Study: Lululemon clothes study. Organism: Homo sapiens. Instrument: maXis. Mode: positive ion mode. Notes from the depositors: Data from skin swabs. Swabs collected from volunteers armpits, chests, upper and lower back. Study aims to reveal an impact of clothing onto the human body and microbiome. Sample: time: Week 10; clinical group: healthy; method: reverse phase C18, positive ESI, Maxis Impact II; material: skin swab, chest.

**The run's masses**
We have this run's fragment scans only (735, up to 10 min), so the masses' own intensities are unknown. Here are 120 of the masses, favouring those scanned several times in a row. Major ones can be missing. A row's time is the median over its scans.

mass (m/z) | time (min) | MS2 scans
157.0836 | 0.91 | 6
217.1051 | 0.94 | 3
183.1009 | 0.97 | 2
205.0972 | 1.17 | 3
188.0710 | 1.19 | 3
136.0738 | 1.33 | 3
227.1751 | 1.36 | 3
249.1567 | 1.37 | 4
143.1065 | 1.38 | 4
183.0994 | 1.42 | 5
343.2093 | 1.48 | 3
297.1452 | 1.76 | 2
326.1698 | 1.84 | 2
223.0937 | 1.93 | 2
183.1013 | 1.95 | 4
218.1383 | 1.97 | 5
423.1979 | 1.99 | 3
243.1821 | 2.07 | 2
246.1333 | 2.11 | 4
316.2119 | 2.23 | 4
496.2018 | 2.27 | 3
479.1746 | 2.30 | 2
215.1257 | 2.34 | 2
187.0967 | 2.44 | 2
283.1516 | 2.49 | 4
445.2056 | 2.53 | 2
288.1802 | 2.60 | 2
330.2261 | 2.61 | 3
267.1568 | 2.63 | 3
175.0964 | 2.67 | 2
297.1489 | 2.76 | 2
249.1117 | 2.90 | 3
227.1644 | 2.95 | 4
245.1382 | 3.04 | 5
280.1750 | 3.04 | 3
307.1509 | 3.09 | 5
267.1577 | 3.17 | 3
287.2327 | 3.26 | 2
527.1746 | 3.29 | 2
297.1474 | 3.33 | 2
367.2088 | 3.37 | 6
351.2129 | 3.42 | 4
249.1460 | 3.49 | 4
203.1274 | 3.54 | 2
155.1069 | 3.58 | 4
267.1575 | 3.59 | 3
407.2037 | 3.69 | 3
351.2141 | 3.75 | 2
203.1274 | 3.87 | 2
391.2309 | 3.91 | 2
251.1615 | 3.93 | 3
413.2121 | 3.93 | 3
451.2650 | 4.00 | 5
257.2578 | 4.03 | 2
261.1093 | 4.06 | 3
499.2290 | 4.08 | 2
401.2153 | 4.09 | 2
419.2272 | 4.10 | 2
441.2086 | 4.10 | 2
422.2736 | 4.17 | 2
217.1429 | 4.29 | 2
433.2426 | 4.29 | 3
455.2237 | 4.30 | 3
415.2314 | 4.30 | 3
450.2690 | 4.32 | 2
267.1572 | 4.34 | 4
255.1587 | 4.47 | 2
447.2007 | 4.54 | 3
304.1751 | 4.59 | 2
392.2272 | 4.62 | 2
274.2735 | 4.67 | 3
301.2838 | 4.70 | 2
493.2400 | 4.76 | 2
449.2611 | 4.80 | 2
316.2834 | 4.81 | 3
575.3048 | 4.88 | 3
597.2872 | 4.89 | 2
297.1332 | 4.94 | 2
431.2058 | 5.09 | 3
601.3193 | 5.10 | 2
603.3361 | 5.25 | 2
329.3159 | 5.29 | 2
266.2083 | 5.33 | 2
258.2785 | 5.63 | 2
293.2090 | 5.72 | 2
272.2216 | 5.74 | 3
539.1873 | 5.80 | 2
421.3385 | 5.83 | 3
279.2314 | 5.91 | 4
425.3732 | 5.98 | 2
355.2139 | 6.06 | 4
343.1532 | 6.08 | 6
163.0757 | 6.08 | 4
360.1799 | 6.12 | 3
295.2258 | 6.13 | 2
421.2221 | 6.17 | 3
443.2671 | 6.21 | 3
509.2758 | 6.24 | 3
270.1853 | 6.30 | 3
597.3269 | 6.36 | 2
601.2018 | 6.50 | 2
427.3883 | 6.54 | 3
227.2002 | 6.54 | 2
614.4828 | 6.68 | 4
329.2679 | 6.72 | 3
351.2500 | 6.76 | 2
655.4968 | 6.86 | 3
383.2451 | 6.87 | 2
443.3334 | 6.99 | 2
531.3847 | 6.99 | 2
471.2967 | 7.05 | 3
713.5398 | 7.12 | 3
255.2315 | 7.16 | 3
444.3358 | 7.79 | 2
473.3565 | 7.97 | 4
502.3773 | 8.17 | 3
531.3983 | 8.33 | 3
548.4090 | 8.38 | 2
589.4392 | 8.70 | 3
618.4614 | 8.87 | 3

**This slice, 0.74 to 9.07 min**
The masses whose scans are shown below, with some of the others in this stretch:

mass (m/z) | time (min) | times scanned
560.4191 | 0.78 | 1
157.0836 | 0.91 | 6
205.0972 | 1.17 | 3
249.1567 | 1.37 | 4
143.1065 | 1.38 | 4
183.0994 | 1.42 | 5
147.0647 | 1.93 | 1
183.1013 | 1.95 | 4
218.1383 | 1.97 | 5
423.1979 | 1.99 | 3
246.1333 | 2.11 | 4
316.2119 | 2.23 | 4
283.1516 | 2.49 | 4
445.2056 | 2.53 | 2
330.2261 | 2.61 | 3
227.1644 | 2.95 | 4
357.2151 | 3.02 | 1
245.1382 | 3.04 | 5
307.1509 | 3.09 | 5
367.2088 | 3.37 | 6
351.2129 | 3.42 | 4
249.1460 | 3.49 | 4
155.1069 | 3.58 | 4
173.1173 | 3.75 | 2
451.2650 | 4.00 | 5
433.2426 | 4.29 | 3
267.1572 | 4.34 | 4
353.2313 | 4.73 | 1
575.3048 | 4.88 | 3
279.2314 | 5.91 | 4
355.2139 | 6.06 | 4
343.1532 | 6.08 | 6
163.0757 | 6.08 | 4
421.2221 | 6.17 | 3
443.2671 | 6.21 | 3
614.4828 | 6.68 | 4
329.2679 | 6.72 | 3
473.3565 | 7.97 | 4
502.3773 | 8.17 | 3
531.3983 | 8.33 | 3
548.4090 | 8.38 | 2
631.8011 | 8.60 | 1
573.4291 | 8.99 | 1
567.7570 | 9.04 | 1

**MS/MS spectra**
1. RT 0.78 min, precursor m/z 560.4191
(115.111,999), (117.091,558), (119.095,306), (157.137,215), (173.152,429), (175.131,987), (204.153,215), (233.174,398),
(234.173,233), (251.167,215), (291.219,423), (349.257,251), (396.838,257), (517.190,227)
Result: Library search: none. No confident formula.

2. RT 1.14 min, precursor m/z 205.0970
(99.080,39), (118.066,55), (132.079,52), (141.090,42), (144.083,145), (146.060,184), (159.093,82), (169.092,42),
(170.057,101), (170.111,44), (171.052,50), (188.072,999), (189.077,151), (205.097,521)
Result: C11H12N2O2, [M+H]+: Tryptophan or an isomer (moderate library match). c1cccc2[nH]cc(CC(N)C(=O)O)c12 Alternative with the same formula: O=C(O)CNCc1c[nH]c2ccccc12.
Fragment ions: 118.066: C8H8N+ (C3H5NO2 lost); 146.060: C9H8NO+ (C2H5NO lost); 159.093: C10H11N2+ (CH2O2 lost); 188.072: C11H10NO2+ (NH3 lost); 205.097: C11H13N2O2+ (precursor)

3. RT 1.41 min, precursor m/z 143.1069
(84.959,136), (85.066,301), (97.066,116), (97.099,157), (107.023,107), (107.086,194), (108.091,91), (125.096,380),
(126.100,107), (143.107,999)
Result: C8H15O2+; most likely C8H14O2 as [M+H]+. No structure assigned. Confidence 0.95.
Possible structures for C8H14O2 [M+H]+ (probability): gamma-Octanolactone, CCCCC1CCC(=O)O1 0.10; 3,6-Octanedione, CCC(=O)CCC(=O)CC 0.04; 6-methylheptane-2,5-dione, CC(=O)CCC(=O)C(C)C 0.04; 3-methylheptane-2,6-dione, CC(=O)CCC(C)C(C)=O 0.03; 2,5-Octanedione, CCCC(=O)CCC(C)=O 0.03; none of these 0.76
Fragment ions: 85.066: C5H9O+ (C3H6O lost); 97.066: C6H9O+ (C2H6O lost); 97.099: C7H13+ (CH2O2 lost); 107.086: C8H11+ (2 H2O lost); 125.096: C8H13O+ (H2O lost); 143.107: C8H15O2+ (precursor)

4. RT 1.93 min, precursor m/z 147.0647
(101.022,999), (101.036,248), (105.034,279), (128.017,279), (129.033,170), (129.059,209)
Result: [M+H]+ of C6H10O4; best candidate, uncertain: 4-Ethoxy-4-oxobutanoic acid, CCOC(=O)CCC(=O)O.

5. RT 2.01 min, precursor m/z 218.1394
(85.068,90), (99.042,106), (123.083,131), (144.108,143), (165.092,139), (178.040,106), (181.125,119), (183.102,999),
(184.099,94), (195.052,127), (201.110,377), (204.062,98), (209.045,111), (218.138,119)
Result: Ion formula C10H20NO4+; adduct and structure open. Confidence 0.93.
Fragment ions: 99.042: C5H7O2+; 165.092: C10H13O2+ (2 H2O + NH3 lost); 183.102: C10H15O3+ (H2O + NH3 lost); 201.110: C10H17O4+ (NH3 lost); 218.138: C10H20NO4+ (precursor)

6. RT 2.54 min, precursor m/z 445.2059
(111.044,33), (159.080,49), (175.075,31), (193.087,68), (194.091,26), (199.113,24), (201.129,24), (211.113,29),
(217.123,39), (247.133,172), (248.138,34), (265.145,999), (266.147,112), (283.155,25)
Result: Level 3: C21H32O10 | [M+H]+ | CC(C=CC1(O)C2(C)COC1(C)CC(OC1OC(CO)C(O)C(O)C1O)C2)=CC(=O)O or isomer.
Fragment ions: 111.044: C6H7O2+; 193.087: C11H13O3+; 199.113: C14H15O+; 211.113: C15H15O+; 217.123: C14H17O2+; 247.133: C15H19O3+; 265.145: C15H21O4+

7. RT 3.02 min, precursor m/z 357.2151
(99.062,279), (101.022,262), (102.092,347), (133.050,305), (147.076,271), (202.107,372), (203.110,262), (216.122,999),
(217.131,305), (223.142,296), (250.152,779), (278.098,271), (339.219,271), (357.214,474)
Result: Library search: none. No confident formula.

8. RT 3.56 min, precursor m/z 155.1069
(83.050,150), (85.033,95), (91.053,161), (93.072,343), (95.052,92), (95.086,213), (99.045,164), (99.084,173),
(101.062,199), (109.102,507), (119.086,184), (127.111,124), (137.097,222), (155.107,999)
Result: Ion formula C9H15O2+; adduct and structure open. Confidence 1.00.
Possible structures for C9H14O2 [M+H]+ (probability): Octahydrocoumarin, trans-(-)-, O=C1CCC2CCCCC2O1 0.20; 6-but-3-enyloxan-2-one, C=CCCC1CCCC(=O)O1 0.10; 5-pent-4-enyloxolan-2-one, C=CCCCC1CCC(=O)O1 0.07; 5-[(Z)-pent-2-enyl]oxolan-2-one, CCC=CCC1CCC(=O)O1 0.04; none of these 0.59
Fragment ions: 83.050: C5H7O+ (C4H8O lost); 91.053: C7H7+; 93.072: C7H9+ (C2H6O2 lost); 95.086: C7H11+ (C2H4O2 lost); 99.045: C5H7O2+ (C4H8 lost); 109.102: C8H13+ (CH2O2 lost); 119.086: C9H11+ (2 H2O lost); 127.111: C8H15O+ (CO lost); 137.097: C9H13O+ (H2O lost); 155.107: C9H15O2+ (precursor)

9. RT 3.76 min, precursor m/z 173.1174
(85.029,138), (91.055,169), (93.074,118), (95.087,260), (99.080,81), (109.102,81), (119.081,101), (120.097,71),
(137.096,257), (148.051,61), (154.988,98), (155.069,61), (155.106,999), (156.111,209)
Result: C9H17O3+; most likely C9H16O3 as [M+H]+. No structure assigned. Confidence 0.95.
Possible structures for C9H16O3 [M+H]+ (probability): 4-oxononanoic acid, CCCCCC(=O)CCC(=O)O 0.20; 6-(2-hydroxybutyl)oxan-2-one, CCC(O)CC1CCCC(=O)O1 0.06; none of these 0.74
Fragment ions: 85.029: C4H5O2+ (C5H12O lost); 91.055: C7H7+; 95.087: C7H11+ (C2H6O3 lost); 99.080: C6H11O+ (C3H6O2 lost); 109.102: C8H13+ (CH2O2 + H2O lost); 137.096: C9H13O+ (2 H2O lost); 155.106: C9H15O2+ (H2O lost)

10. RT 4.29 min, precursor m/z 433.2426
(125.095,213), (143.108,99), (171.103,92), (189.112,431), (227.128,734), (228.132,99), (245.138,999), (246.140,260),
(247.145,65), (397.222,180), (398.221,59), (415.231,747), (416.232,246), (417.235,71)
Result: Ion formula probably C21H37O9+.
Fragment ions: 125.095: C8H13O+; 143.108: C8H15O2+; 171.103: C9H15O3+; 189.112: C9H17O4+; 227.128: C12H19O4+; 245.138: C12H21O5+; 397.222: C21H33O7+ (2 H2O lost); 415.231: C21H35O8+ (H2O lost)

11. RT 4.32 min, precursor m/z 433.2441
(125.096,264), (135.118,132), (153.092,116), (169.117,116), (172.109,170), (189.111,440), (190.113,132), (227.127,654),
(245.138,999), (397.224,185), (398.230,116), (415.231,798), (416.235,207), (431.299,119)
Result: Ion formula probably C21H37O9+.
Fragment ions: 125.096: C8H13O+; 135.118: C10H15+; 153.092: C9H13O2+; 189.111: C9H17O4+; 227.127: C12H19O4+; 245.138: C12H21O5+; 397.224: C21H33O7+ (2 H2O lost); 415.231: C21H35O8+ (H2O lost)

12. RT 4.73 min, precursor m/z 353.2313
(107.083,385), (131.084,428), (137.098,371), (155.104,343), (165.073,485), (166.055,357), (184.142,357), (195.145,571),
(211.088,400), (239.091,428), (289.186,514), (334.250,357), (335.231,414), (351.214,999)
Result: Ion formula probably C20H33O5+.

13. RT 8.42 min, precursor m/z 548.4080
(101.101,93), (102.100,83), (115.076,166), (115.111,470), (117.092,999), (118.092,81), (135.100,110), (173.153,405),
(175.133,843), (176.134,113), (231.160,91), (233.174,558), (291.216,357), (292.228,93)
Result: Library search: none. Formula candidates: C29H59NO6P+ 0.41. Small ions: 135.100 C6H15O3+.

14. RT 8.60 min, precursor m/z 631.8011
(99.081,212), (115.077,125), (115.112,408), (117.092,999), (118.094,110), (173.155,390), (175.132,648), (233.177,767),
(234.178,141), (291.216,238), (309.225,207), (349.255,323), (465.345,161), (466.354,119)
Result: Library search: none. No confident formula.

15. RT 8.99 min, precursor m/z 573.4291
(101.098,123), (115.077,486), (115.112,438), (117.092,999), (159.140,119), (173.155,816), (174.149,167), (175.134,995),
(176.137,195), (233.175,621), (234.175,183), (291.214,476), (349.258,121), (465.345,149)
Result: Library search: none. No confident formula.

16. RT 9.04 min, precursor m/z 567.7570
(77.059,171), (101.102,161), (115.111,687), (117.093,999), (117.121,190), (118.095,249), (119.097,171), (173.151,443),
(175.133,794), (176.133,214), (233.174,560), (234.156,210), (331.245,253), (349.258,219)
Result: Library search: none. No confident formula. Small ions: 117.093 C6H13O2+, 77.059 C3H9O2+.

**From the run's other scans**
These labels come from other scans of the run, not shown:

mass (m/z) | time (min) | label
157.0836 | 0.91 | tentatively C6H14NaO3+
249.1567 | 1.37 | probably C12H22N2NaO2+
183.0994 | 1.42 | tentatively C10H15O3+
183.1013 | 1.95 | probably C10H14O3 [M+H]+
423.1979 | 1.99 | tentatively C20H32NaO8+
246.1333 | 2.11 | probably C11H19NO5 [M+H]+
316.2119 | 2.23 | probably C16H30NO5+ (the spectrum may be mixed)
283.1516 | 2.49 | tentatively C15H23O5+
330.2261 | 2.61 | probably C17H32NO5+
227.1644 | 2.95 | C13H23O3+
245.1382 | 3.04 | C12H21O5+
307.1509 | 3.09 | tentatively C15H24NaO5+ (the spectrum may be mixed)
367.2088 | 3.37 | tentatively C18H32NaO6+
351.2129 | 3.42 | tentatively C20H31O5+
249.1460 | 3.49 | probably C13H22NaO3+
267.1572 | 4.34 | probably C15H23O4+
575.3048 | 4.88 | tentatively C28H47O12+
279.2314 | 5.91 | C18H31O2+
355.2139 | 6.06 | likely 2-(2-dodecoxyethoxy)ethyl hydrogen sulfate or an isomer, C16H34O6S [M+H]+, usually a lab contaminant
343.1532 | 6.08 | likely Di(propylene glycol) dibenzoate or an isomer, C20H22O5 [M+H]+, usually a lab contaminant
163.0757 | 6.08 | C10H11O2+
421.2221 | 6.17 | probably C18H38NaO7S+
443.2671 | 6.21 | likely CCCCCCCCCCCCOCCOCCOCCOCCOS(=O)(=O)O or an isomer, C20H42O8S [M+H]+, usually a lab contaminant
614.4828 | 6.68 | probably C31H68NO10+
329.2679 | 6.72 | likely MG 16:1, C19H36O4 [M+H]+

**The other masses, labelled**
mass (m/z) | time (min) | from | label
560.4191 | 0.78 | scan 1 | not assigned
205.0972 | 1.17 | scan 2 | tentatively Tryptophan or an isomer, C11H12N2O2 [M+H]+
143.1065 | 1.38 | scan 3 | probably C8H14O2 [M+H]+
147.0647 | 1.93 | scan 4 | tentatively 4-Ethoxy-4-oxobutanoic acid, C6H10O4 [M+H]+
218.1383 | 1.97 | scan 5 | C10H20NO4+
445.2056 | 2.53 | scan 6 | tentatively CC(C=CC1(O)C2(C)COC1(C)CC(OC1OC(CO)C(O)C(O)C1O)C2)=CC(=O)O or an isomer, C21H32O10 [M+H]+
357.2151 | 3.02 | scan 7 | not assigned
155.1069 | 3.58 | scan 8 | C9H15O2+
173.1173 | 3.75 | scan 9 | probably C9H16O3 [M+H]+
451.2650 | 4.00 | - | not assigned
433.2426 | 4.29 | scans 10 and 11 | tentatively C21H37O9+
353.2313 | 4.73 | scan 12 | tentatively C20H33O5+
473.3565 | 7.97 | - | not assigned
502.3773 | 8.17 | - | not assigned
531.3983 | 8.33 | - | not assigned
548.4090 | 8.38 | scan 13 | not assigned
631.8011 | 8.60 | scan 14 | not assigned
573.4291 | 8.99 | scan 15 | not assigned
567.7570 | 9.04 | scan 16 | not assigned